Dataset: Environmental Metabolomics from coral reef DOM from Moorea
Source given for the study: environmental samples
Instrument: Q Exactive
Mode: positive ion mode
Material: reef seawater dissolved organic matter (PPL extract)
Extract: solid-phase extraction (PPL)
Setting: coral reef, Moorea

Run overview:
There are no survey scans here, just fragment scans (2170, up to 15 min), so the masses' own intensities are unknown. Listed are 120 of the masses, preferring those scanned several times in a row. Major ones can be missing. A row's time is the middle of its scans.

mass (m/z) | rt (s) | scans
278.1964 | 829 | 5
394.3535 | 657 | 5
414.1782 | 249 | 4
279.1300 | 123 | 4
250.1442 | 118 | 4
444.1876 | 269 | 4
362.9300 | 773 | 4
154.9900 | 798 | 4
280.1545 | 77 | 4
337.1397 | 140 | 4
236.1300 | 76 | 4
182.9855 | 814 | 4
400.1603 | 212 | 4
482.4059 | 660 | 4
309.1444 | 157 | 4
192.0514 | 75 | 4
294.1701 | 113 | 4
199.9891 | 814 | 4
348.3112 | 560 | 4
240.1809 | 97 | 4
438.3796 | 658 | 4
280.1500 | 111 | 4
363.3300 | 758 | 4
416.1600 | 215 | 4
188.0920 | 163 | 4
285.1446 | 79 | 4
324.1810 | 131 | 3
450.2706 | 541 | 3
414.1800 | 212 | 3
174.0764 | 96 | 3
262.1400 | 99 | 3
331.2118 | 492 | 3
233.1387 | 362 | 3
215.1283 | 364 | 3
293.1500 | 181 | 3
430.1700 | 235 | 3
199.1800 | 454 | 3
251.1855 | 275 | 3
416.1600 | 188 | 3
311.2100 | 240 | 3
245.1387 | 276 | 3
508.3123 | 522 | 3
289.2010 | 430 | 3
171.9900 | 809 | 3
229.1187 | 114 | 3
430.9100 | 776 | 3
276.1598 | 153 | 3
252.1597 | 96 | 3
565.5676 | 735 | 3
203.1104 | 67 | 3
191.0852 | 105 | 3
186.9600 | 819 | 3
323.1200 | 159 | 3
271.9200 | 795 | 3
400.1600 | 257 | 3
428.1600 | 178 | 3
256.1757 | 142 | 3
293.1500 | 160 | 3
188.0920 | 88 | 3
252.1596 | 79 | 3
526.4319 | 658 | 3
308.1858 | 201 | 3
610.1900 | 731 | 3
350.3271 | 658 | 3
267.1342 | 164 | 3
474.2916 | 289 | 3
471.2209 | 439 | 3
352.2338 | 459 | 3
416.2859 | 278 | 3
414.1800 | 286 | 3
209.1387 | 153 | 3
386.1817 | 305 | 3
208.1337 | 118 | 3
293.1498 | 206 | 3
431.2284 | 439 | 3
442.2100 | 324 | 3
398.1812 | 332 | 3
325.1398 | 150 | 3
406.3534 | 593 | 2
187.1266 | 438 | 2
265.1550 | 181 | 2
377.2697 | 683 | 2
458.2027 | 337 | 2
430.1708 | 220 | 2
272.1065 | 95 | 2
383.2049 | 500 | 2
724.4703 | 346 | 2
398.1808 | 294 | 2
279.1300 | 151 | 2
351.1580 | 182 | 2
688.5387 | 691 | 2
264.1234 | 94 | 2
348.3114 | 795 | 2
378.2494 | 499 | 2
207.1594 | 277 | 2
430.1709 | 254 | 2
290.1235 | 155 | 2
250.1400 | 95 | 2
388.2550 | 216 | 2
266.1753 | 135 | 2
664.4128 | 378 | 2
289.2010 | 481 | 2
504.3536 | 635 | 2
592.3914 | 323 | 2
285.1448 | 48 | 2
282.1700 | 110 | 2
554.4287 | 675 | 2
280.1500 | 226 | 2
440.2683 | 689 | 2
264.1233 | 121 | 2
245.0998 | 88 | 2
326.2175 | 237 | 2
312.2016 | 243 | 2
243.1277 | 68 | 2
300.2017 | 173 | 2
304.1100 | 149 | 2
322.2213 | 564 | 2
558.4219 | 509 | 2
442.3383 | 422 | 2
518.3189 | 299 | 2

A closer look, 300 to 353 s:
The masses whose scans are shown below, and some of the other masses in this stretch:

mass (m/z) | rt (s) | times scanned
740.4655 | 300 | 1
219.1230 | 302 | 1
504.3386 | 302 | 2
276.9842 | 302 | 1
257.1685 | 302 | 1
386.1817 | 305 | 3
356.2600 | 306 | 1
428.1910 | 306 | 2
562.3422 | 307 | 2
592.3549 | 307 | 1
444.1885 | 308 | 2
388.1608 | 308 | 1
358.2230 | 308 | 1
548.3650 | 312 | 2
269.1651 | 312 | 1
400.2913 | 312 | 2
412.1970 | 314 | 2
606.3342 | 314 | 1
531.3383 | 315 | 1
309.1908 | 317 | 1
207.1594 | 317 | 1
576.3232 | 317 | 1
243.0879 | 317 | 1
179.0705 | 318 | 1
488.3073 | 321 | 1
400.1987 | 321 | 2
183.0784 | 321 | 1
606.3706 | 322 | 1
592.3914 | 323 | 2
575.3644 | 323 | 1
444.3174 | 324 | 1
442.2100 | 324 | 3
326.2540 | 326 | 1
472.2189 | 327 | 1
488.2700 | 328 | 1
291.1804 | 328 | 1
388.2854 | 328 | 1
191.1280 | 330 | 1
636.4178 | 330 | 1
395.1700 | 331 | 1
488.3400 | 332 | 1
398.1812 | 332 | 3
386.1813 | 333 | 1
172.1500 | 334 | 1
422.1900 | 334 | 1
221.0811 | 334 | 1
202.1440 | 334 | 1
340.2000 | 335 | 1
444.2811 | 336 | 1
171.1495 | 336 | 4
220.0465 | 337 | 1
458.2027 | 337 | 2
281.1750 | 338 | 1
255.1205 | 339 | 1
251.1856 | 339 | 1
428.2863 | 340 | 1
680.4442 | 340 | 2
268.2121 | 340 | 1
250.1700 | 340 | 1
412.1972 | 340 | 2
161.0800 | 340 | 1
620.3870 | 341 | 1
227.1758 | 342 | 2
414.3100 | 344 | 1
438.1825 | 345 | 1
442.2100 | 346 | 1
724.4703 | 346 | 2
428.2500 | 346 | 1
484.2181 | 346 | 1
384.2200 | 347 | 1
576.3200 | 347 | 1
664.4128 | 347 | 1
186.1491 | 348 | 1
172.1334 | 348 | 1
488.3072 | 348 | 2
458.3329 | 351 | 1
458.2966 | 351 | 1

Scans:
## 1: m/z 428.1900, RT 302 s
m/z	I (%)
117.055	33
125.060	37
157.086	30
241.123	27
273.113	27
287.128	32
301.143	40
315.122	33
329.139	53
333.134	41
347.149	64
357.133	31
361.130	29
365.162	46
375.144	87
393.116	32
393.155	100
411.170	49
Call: C20H30NO9+; most likely C20H26O9 as [M+NH4]+. No structure assigned. (p = 0.96).
Fragment ions: m/z 117.055 C5H9O3+; m/z 125.060 C7H9O2+; m/z 157.086 C8H13O3+; m/z 287.128 C17H19O4+; m/z 301.143 C18H21O4+; m/z 315.122 C18H19O5+; m/z 329.139 C19H21O5+; m/z 333.134 C18H21O6+; m/z 347.149 C19H23O6+; m/z 357.133 C20H21O6+; m/z 361.130 C19H21O7+; m/z 375.144 C20H23O7+; m/z 393.155 C20H25O8+

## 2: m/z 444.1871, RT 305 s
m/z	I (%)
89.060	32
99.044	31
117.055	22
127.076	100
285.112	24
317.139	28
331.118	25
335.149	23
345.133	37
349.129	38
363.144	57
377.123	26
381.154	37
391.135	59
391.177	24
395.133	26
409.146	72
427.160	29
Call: C20H30NO10+; most likely C20H26O10 as [M+NH4]+. No structure assigned. (p = 0.97).
Fragment ions: m/z 89.060 C4H9O2+; m/z 99.044 C5H7O2+; m/z 117.055 C5H9O3+; m/z 127.076 C7H11O2+; m/z 285.112 C17H17O4+; m/z 317.139 C18H21O5+; m/z 331.118 C18H19O6+; m/z 335.149 C18H23O6+; m/z 345.133 C19H21O6+; m/z 349.129 C18H21O7+; m/z 363.144 C19H23O7+; m/z 377.123 C19H21O8+; m/z 381.154 C19H25O8+; m/z 427.160 C20H27O10+

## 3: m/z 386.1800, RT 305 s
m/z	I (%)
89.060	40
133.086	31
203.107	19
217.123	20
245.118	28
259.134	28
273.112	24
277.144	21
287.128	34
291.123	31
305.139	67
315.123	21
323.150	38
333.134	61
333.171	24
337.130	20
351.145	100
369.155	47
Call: C18H28NO8+; most likely C18H24O8 as [M+NH4]+. No structure assigned. (p = 0.98).
Fragment ions: m/z 89.060 C4H9O2+; m/z 133.086 C6H13O3+; m/z 203.107 C13H15O2+; m/z 217.123 C14H17O2+; m/z 245.118 C15H17O3+; m/z 259.134 C16H19O3+; m/z 273.112 C16H17O4+; m/z 277.144 C16H21O4+; m/z 287.128 C17H19O4+; m/z 291.123 C16H19O5+; m/z 305.139 C17H21O5+; m/z 315.123 C18H19O5+; m/z 323.150 C17H23O6+; m/z 333.134 C18H21O6+; m/z 337.130 C17H21O7+; m/z 351.145 C18H23O7+; m/z 369.155 C18H25O8+

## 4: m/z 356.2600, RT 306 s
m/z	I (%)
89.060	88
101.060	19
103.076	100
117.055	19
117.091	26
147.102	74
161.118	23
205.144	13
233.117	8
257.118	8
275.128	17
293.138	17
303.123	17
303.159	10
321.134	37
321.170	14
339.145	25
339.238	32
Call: Low-mass fragments fit 147.102 C7H15O3+, 117.091 C6H13O2+, 117.055 C5H9O3+, 103.076 C5H11O2+, 101.060 C5H9O2+, 89.060 C4H9O2+. Possible markers: 89.060 (polyethylene glycol unit).

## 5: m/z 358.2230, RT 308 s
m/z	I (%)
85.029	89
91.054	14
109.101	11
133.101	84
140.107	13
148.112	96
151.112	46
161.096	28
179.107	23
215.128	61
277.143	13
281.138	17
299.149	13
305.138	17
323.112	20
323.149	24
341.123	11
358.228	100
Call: Level 3: CAR 11:2;O2 | C18H31NO6 | [M+H]+.
Fragment ions: m/z 85.029 C4H5O2+; m/z 91.054 C7H7+; m/z 109.101 C8H13+; m/z 133.101 C10H13+; m/z 140.107 C8H14NO+; m/z 148.112 C10H14N+; m/z 151.112 C10H15O+; m/z 161.096 C11H13O+; m/z 179.107 C11H15O2+; m/z 215.128 C11H19O4+; m/z 277.143 C16H21O4+; m/z 281.138 C15H21O5+; m/z 299.149 C15H23O6+

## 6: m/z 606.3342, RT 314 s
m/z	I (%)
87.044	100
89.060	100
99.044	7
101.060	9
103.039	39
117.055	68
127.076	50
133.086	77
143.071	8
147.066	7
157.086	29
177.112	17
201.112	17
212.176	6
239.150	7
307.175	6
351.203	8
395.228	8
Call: C25H52NO15+; most likely C25H48O15 as [M+NH4]+. No structure assigned. (p = 0.93).
Fragment ions: m/z 87.044 C4H7O2+; m/z 89.060 C4H9O2+; m/z 99.044 C5H7O2+; m/z 101.060 C5H9O2+; m/z 103.039 C4H7O3+; m/z 117.055 C5H9O3+; m/z 127.076 C7H11O2+; m/z 133.086 C6H13O3+; m/z 143.071 C7H11O3+; m/z 147.066 C6H11O4+; m/z 157.086 C8H13O3+; m/z 177.112 C8H17O4+; m/z 201.112 C10H17O4+; m/z 239.150 C10H23O6+; m/z 307.175 C14H27O7+; m/z 351.203 C16H31O8+; m/z 395.228 C18H35O9+

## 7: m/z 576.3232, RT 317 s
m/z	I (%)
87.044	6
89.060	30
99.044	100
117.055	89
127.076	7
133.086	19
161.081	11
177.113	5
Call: C24H50NO14+; most likely C24H46O14 as [M+NH4]+. No structure assigned. (p = 0.99). Class: Carboxylic acids and derivatives.
Fragment ions: m/z 87.044 C4H7O2+; m/z 89.060 C4H9O2+; m/z 99.044 C5H7O2+; m/z 117.055 C5H9O3+; m/z 127.076 C7H11O2+; m/z 133.086 C6H13O3+; m/z 161.081 C7H13O4+; m/z 177.113 C8H17O4+
Ranked candidates for C24H46O14 [M+NH4]+: O=C(O)CCOCCOCCOCCOCCOCCOCCOCCOCCOCCOCCC(=O)O (0.43); O=C(CCOCCOCCC(=O)OCCOCCOCCOCCO)OCCOCCOCCOCCO (in silico) (0.03); none of these (0.54)

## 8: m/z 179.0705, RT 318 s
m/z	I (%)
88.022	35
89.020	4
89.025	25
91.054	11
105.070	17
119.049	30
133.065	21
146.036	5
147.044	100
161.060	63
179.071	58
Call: Likely Coniferyl aldehyde, COc1cc(C=CC=O)ccc1O or a close isomer (C10H10O3, [M+H]+). (p = 0.76).
Fragment ions: m/z 91.054 C7H7+; m/z 105.070 C8H9+; m/z 119.049 C8H7O+; m/z 133.065 C9H9O+; m/z 147.044 C9H7O2+; m/z 161.060 C10H9O2+; m/z 179.071 C10H11O3+ (precursor)
Ranked candidates for C10H10O3 [M+H]+: Coniferyl aldehyde, COc1cc(C=CC=O)ccc1O (0.48); 3-(3-hydroxy-4-methoxyphenyl)prop-2-enal, COc1ccc(C=CC=O)cc1O (0.07); 3-(2-hydroxy-3-methoxyphenyl)prop-2-enal, COc1cccc(C=CC=O)c1O (0.04); none of these (0.41)

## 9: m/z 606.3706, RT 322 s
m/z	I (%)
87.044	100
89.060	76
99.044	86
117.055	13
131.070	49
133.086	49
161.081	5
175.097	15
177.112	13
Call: C26H56NO14+; most likely C26H52O14 as [M+NH4]+. No structure assigned. (p = 0.94). Class: Carboxylic acids and derivatives.
Fragment ions: m/z 87.044 C4H7O2+; m/z 89.060 C4H9O2+; m/z 99.044 C5H7O2+; m/z 117.055 C5H9O3+; m/z 131.070 C6H11O3+; m/z 133.086 C6H13O3+; m/z 161.081 C7H13O4+; m/z 175.097 C8H15O4+; m/z 177.112 C8H17O4+
Ranked candidates for C26H52O14 [M+NH4]+: CC(=O)OCCOCCOCCOCCOCCOCCOCCOCCOCCOCCOCCOCCO (in silico) (0.23); none of these (0.77)

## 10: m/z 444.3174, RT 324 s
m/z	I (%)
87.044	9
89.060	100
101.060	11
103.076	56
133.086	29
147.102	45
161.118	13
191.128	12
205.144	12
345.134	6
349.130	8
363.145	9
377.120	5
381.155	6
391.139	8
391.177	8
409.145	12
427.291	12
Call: C20H46NO9+; most likely C20H42O9 as [M+NH4]+. No structure assigned. (p = 0.99). Class: Organooxygen compounds.
Fragment ions: m/z 87.044 C4H7O2+; m/z 89.060 C4H9O2+; m/z 101.060 C5H9O2+; m/z 103.076 C5H11O2+; m/z 133.086 C6H13O3+; m/z 147.102 C7H15O3+; m/z 161.118 C8H17O3+; m/z 191.128 C9H19O4+; m/z 205.144 C10H21O4+; m/z 427.291 C20H43O9+

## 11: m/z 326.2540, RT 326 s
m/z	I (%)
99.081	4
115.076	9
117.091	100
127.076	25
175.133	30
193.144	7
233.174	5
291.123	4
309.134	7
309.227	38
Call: C15H36NO6+; most likely C15H32O6 as [M+NH4]+. No structure assigned. (p = 0.99).
Fragment ions: m/z 99.081 C6H11O+; m/z 115.076 C6H11O2+; m/z 117.091 C6H13O2+; m/z 127.076 C7H11O2+; m/z 175.133 C9H19O3+; m/z 193.144 C9H21O4+; m/z 233.174 C12H25O4+; m/z 309.227 C15H33O6+
Ranked candidates for C15H32O6 [M+NH4]+: OCCCOCCCOCCCOCCCOCCCO (0.14); none of these (0.86)

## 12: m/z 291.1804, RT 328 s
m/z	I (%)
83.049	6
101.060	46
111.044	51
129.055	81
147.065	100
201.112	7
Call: C14H27O6+; most likely C14H26O6 as [M+H]+. No structure assigned. (p = 0.99). Class: Fatty Acyls.
Fragment ions: m/z 83.049 C5H7O+; m/z 101.060 C5H9O2+; m/z 111.044 C6H7O2+; m/z 129.055 C6H9O3+; m/z 147.065 C6H11O4+; m/z 201.112 C10H17O4+

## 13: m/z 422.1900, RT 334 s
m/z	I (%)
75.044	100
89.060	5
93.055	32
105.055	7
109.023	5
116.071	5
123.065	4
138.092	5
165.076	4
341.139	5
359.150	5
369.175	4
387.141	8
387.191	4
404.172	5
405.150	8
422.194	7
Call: Ranked ion formulas (unconfirmed): C18H29N3NaO7+, score 0.09. Low-mass fragments fit 105.055 C4H9O3+, 93.055 C3H9O3+, 89.060 C4H9O2+, 75.044 C3H7O2+.

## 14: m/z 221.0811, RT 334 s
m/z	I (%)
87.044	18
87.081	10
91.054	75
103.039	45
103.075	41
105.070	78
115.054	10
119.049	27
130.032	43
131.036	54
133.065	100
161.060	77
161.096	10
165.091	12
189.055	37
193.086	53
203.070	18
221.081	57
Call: Ion formula C12H13O4+; adduct and structure open. (p = 1.00).
Fragment ions: m/z 87.044 C4H7O2+; m/z 91.054 C7H7+; m/z 103.039 C4H7O3+; m/z 105.070 C8H9+; m/z 115.054 C9H7+; m/z 119.049 C8H7O+; m/z 133.065 C9H9O+; m/z 161.060 C10H9O2+; m/z 165.091 C10H13O2+; m/z 189.055 C11H9O3+; m/z 193.086 C11H13O3+; m/z 203.070 C12H11O3+; m/z 221.081 C12H13O4+ (precursor)

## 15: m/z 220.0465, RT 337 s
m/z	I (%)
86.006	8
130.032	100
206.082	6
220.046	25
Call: Best ion formula, uncertain: C8H14NO2S2+. (p = 0.65).
Fragment ions: m/z 86.006 C3H4NS+; m/z 130.032 C5H8NOS+; m/z 220.046 C8H14NO2S2+ (precursor)

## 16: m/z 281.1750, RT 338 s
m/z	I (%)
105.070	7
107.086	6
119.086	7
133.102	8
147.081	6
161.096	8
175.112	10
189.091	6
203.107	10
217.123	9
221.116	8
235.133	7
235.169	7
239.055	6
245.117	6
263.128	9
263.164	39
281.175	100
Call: C16H25O4+; most likely C16H24O4 as [M+H]+. No structure assigned. (p = 0.82).
Fragment ions: m/z 105.070 C8H9+; m/z 107.086 C8H11+; m/z 119.086 C9H11+; m/z 133.102 C10H13+; m/z 147.081 C10H11O+; m/z 161.096 C11H13O+; m/z 175.112 C12H15O+; m/z 203.107 C13H15O2+; m/z 217.123 C14H17O2+; m/z 235.133 C14H19O3+; m/z 235.169 C15H23O2+; m/z 263.164 C16H23O3+; m/z 281.175 C16H25O4+ (precursor)

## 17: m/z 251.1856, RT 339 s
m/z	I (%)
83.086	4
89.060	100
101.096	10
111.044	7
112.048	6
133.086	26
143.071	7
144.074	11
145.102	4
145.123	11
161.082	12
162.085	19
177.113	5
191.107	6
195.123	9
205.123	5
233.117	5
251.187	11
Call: [M+H]+ of C12H26O5; best candidate, uncertain: Tetraethyleneglycol monobutyl ether, CCCCOCCOCCOCCOCCO. (p = 0.51). Class: Organooxygen compounds.
Fragment ions: m/z 83.086 C6H11+; m/z 89.060 C4H9O2+; m/z 101.096 C6H13O+; m/z 111.044 C6H7O2+; m/z 133.086 C6H13O3+; m/z 145.123 C8H17O2+; m/z 177.113 C8H17O4+; m/z 195.123 C8H19O5+; m/z 251.187 C12H27O5+ (precursor)
Ranked candidates for C12H26O5 [M+H]+: Tetraethyleneglycol monobutyl ether, CCCCOCCOCCOCCOCCO (0.51); none of these (0.49)

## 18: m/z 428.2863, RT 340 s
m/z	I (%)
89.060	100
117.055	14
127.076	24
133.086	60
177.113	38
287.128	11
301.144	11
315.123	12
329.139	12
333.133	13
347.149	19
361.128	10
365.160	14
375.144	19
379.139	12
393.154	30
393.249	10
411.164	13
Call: C19H42NO9+; most likely C19H38O9 as [M+NH4]+. No structure assigned. (p = 0.90).
Fragment ions: m/z 89.060 C4H9O2+; m/z 117.055 C5H9O3+; m/z 127.076 C7H11O2+; m/z 133.086 C6H13O3+; m/z 177.113 C8H17O4+; m/z 393.249 C19H37O8+

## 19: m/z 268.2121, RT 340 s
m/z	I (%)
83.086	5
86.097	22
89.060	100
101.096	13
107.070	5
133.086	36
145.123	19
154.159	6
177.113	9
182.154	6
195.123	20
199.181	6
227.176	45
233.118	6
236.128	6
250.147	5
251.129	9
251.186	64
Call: Appears at about the same time as scan 17, and the two masses fit one molecule, C12H26O5, as [M+H]+ there and [M+NH4]+ here. The ion is then C12H30NO5+.
Fragment ions: m/z 83.086 C6H11+; m/z 89.060 C4H9O2+; m/z 101.096 C6H13O+; m/z 107.070 C4H11O3+; m/z 133.086 C6H13O3+; m/z 145.123 C8H17O2+; m/z 154.159 C10H20N+; m/z 182.154 C11H20NO+; m/z 195.123 C8H19O5+; m/z 251.186 C12H27O5+

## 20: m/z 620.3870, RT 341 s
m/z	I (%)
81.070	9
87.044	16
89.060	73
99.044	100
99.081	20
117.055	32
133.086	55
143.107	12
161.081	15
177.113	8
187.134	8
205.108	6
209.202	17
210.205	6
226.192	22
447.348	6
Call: C27H58NO14+; most likely C27H54O14 as [M+NH4]+. No structure assigned. (p = 0.96).
Fragment ions: m/z 81.070 C6H9+; m/z 87.044 C4H7O2+; m/z 89.060 C4H9O2+; m/z 99.044 C5H7O2+; m/z 99.081 C6H11O+; m/z 117.055 C5H9O3+; m/z 133.086 C6H13O3+; m/z 143.107 C8H15O2+; m/z 161.081 C7H13O4+; m/z 177.113 C8H17O4+; m/z 187.134 C10H19O3+; m/z 205.108 C9H17O5+

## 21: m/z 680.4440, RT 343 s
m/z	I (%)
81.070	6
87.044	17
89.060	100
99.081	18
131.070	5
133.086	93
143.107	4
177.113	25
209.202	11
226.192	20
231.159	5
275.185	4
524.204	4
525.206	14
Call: C30H66NO15+; most likely C30H62O15 as [M+NH4]+. No structure assigned. (p = 0.95). Class: Organooxygen compounds.
Fragment ions: m/z 81.070 C6H9+; m/z 87.044 C4H7O2+; m/z 89.060 C4H9O2+; m/z 99.081 C6H11O+; m/z 131.070 C6H11O3+; m/z 133.086 C6H13O3+; m/z 143.107 C8H15O2+; m/z 177.113 C8H17O4+; m/z 231.159 C12H23O4+; m/z 275.185 C14H27O5+
Ranked candidates for C30H62O15 [M+NH4]+: CCC(COCCOCCOCCOCCO)(COCCOCCOCCOCCO)COCCOCCOCCOCCO (in silico) (0.10); OCCOCCOCCOCCOCCOCCOCCCCOCCOCCOCCOCCOCCOCCOCCO (0.04); none of these (0.86)

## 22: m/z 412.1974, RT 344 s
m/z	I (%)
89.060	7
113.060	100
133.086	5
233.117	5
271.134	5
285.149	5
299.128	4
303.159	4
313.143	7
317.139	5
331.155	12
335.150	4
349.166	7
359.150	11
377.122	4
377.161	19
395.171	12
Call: C20H30NO8+; most likely C20H26O8 as [M+NH4]+. No structure assigned. (p = 0.82).
Fragment ions: m/z 89.060 C4H9O2+; m/z 113.060 C6H9O2+; m/z 133.086 C6H13O3+; m/z 233.117 C14H17O3+; m/z 271.134 C17H19O3+; m/z 285.149 C18H21O3+; m/z 299.128 C18H19O4+; m/z 303.159 C18H23O4+; m/z 313.143 C19H21O4+; m/z 317.139 C18H21O5+; m/z 331.155 C19H23O5+; m/z 335.150 C18H23O6+; m/z 349.166 C19H25O6+; m/z 359.150 C20H23O6+; m/z 377.161 C20H25O7+; m/z 395.171 C20H27O8+

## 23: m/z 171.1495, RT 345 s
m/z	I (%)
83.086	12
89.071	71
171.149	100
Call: C9H19N2O+; most likely C9H18N2O as [M+H]+. No structure assigned. (p = 0.97).
Fragment ions: m/z 83.086 C6H11+; m/z 89.071 C3H9N2O+; m/z 171.149 C9H19N2O+ (precursor)
Ranked candidates for C9H18N2O [M+H]+: 2-amino-N-cyclohexylpropanamide, CC(N)C(=O)NC1CCCCC1 (0.07); 3-amino-N-cyclohexylpropanamide, NCCC(=O)NC1CCCCC1 (0.05); 3-(cyclohexylamino)propanamide, NC(=O)CCNC1CCCCC1 (0.04); none of these (0.84)

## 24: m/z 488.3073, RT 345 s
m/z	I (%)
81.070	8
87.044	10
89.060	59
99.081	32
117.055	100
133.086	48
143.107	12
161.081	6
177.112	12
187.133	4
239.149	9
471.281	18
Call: C21H46NO11+; most likely C21H42O11 as [M+NH4]+. No structure assigned. (p = 0.99).
Fragment ions: m/z 81.070 C6H9+; m/z 87.044 C4H7O2+; m/z 89.060 C4H9O2+; m/z 99.081 C6H11O+; m/z 117.055 C5H9O3+; m/z 133.086 C6H13O3+; m/z 143.107 C8H15O2+; m/z 161.081 C7H13O4+; m/z 177.112 C8H17O4+; m/z 187.133 C10H19O3+; m/z 239.149 C10H23O6+; m/z 471.281 C21H43O11+

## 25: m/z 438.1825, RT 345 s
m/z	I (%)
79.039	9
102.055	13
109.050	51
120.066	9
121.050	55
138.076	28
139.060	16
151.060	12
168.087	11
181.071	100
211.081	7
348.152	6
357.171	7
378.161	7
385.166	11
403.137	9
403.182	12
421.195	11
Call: Low-mass fragments fit 151.060 C5H11O5+, 121.050 C4H9O4+, 120.066 C4H10NO3+, 109.050 C3H9O4+, 102.055 C4H8NO2+, 79.039 C2H7O3+.

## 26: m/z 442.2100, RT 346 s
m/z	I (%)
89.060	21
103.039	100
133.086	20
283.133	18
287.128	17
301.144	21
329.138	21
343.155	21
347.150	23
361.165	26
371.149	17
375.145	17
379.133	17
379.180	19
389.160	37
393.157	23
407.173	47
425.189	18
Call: C21H32NO9+; most likely C21H28O9 as [M+NH4]+. No structure assigned. (p = 0.97).
Fragment ions: m/z 89.060 C4H9O2+; m/z 103.039 C4H7O3+; m/z 133.086 C6H13O3+; m/z 283.133 C18H19O3+; m/z 301.144 C18H21O4+; m/z 329.138 C19H21O5+; m/z 343.155 C20H23O5+; m/z 347.150 C19H23O6+; m/z 361.165 C20H25O6+; m/z 371.149 C21H23O6+; m/z 375.145 C20H23O7+; m/z 389.160 C21H25O7+

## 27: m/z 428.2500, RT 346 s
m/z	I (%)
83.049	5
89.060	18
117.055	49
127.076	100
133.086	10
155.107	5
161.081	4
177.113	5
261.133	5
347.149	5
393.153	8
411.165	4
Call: C18H38NO10+; most likely C18H34O10 as [M+NH4]+. No structure assigned. (p = 0.96).
Fragment ions: m/z 83.049 C5H7O+; m/z 89.060 C4H9O2+; m/z 117.055 C5H9O3+; m/z 127.076 C7H11O2+; m/z 133.086 C6H13O3+; m/z 155.107 C9H15O2+; m/z 161.081 C7H13O4+; m/z 177.113 C8H17O4+

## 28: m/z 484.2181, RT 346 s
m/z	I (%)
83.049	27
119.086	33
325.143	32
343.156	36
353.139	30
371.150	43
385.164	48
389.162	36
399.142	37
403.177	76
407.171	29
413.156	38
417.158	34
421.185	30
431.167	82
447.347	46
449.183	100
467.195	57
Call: C23H34NO10+; most likely C23H30O10 as [M+NH4]+. No structure assigned. (p = 0.93).
Fragment ions: m/z 83.049 C5H7O+; m/z 119.086 C9H11+; m/z 325.143 C20H21O4+; m/z 353.139 C21H21O5+; m/z 371.150 C21H23O6+; m/z 385.164 C22H25O6+; m/z 403.177 C22H27O7+; m/z 407.171 C21H27O8+; m/z 449.183 C23H29O9+

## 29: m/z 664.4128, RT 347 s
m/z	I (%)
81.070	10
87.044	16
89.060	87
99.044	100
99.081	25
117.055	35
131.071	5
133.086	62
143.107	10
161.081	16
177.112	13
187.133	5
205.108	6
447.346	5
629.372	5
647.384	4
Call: C29H62NO15+; most likely C29H58O15 as [M+NH4]+. No structure assigned. (p = 0.96).
Fragment ions: m/z 81.070 C6H9+; m/z 87.044 C4H7O2+; m/z 89.060 C4H9O2+; m/z 99.044 C5H7O2+; m/z 99.081 C6H11O+; m/z 117.055 C5H9O3+; m/z 131.071 C6H11O3+; m/z 133.086 C6H13O3+; m/z 143.107 C8H15O2+; m/z 161.081 C7H13O4+; m/z 177.112 C8H17O4+; m/z 187.133 C10H19O3+; m/z 205.108 C9H17O5+; m/z 647.384 C29H59O15+

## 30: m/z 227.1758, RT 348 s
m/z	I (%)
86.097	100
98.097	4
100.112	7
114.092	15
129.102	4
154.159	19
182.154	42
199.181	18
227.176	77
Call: Ion formula C12H23N2O2+; adduct and structure open. (p = 1.00). Class: Carboxylic acids and derivatives.
Fragment ions: m/z 86.097 C5H12N+; m/z 98.097 C6H12N+; m/z 100.112 C6H14N+; m/z 114.092 C6H12NO+; m/z 129.102 C6H13N2O+; m/z 154.159 C10H20N+; m/z 182.154 C11H20NO+; m/z 199.181 C11H23N2O+; m/z 227.176 C12H23N2O2+ (precursor)

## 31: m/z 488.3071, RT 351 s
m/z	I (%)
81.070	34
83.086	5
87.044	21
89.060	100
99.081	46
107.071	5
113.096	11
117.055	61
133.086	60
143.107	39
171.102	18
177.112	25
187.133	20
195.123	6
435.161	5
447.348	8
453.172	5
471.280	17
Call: C21H46NO11+; most likely C21H42O11 as [M+NH4]+. No structure assigned. (p = 0.96).
Fragment ions: m/z 81.070 C6H9+; m/z 83.086 C6H11+; m/z 87.044 C4H7O2+; m/z 89.060 C4H9O2+; m/z 99.081 C6H11O+; m/z 107.071 C4H11O3+; m/z 113.096 C7H13O+; m/z 117.055 C5H9O3+; m/z 133.086 C6H13O3+; m/z 143.107 C8H15O2+; m/z 171.102 C9H15O3+; m/z 177.112 C8H17O4+; m/z 187.133 C10H19O3+; m/z 195.123 C8H19O5+; m/z 471.280 C21H43O11+

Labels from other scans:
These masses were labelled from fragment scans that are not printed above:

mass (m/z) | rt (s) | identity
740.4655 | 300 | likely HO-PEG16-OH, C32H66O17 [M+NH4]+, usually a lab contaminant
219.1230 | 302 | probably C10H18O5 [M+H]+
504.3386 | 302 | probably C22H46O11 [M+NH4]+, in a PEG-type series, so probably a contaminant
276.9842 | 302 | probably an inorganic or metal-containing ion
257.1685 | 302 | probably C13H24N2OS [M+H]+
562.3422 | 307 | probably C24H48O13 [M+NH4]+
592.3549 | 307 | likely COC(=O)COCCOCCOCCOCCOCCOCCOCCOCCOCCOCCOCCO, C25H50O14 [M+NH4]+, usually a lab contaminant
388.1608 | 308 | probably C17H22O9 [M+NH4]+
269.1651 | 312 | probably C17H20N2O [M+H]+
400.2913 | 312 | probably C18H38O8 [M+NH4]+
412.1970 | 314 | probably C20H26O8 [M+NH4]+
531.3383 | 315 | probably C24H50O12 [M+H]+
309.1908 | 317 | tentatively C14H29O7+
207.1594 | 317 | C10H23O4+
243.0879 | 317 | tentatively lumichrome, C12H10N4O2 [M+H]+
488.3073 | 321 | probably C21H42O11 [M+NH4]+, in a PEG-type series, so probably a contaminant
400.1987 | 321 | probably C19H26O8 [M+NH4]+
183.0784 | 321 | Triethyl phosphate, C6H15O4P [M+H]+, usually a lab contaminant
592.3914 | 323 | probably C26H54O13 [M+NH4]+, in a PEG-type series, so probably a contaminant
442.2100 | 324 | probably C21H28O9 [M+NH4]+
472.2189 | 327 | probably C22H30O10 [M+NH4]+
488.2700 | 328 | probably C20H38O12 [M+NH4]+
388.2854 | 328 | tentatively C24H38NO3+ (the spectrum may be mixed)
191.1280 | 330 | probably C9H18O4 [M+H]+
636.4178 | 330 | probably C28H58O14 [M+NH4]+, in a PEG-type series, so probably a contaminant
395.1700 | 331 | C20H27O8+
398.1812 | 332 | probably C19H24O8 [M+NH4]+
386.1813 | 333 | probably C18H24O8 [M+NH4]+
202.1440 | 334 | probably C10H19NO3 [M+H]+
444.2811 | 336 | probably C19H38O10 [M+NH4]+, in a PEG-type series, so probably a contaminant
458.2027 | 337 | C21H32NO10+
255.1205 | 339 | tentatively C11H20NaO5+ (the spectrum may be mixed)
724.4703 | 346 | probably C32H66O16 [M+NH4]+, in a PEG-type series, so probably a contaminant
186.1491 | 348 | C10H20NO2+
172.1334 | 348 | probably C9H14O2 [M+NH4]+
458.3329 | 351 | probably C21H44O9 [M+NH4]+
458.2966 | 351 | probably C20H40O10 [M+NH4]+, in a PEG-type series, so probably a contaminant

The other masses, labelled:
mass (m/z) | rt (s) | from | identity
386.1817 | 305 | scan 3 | probably C18H24O8 [M+NH4]+
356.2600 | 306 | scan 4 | unknown
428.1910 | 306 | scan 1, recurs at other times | probably C20H26O9 [M+NH4]+ (perhaps background, or a peak's tail)
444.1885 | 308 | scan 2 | probably C20H26O10 [M+NH4]+
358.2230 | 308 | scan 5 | CAR 11:2;O2, C18H31NO6 [M+H]+
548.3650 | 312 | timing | probably [M+NH4]+ of the molecule that gives 531.3383 (C24H50O12)
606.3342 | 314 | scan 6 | probably C25H48O15 [M+NH4]+
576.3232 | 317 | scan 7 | probably C24H46O14 [M+NH4]+
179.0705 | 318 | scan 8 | likely Coniferyl aldehyde or an isomer, C10H10O3 [M+H]+
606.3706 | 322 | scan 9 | probably C26H52O14 [M+NH4]+
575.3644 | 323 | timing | probably [M+H]+ of the molecule that gives 592.3914 (C26H54O13), in a PEG-type series, so probably a contaminant
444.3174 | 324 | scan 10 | probably C20H42O9 [M+NH4]+
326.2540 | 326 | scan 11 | probably C15H32O6 [M+NH4]+
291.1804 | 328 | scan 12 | probably C14H26O6 [M+H]+
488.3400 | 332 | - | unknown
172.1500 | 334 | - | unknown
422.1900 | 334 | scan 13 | unknown
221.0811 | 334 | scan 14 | C12H13O4+
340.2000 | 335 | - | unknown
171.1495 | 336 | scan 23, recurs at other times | probably C9H18N2O [M+H]+ (perhaps background, or a peak's tail)
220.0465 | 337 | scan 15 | tentatively C8H14NO2S2+
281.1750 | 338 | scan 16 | probably C16H24O4 [M+H]+
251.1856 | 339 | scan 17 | tentatively Tetraethyleneglycol monobutyl ether, C12H26O5 [M+H]+, usually a lab contaminant
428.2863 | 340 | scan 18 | probably C19H38O9 [M+NH4]+
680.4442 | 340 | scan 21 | probably C30H62O15 [M+NH4]+, in a PEG-type series, so probably a contaminant
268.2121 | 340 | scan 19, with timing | probably [M+NH4]+ of the molecule that gives 251.1856 (tentatively Tetraethyleneglycol monobutyl ether), usually a lab contaminant
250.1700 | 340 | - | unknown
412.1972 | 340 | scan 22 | probably C20H26O8 [M+NH4]+
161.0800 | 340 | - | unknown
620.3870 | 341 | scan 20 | probably C27H54O14 [M+NH4]+, in a PEG-type series, so probably a contaminant
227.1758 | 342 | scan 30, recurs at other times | C12H23N2O2+ (perhaps background, or a peak's tail)
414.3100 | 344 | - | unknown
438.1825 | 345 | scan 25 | unknown
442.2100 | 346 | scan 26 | probably C21H28O9 [M+NH4]+
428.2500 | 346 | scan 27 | probably C18H34O10 [M+NH4]+
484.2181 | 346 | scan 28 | probably C23H30O10 [M+NH4]+
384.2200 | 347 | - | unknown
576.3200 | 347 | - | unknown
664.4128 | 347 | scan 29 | probably C29H58O15 [M+NH4]+, in a PEG-type series, so probably a contaminant
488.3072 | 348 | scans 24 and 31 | probably C21H42O11 [M+NH4]+, in a PEG-type series, so probably a contaminant

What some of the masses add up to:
- At 315 s, 2 masses probably come from one molecule, C24H50O12: 531.3383 [M+H]+ and 548.3650 [M+NH4]+.
- At 323 s, 2 masses probably come from one molecule, C26H54O13, in a PEG-type series, so probably a contaminant: 592.3914 [M+NH4]+ and 575.3644 [M+H]+.
- At 339 s, 2 masses probably come from one molecule, tentatively Tetraethyleneglycol monobutyl ether (C12H26O5), usually a lab contaminant: 251.1856 [M+H]+ and 268.2121 [M+NH4]+.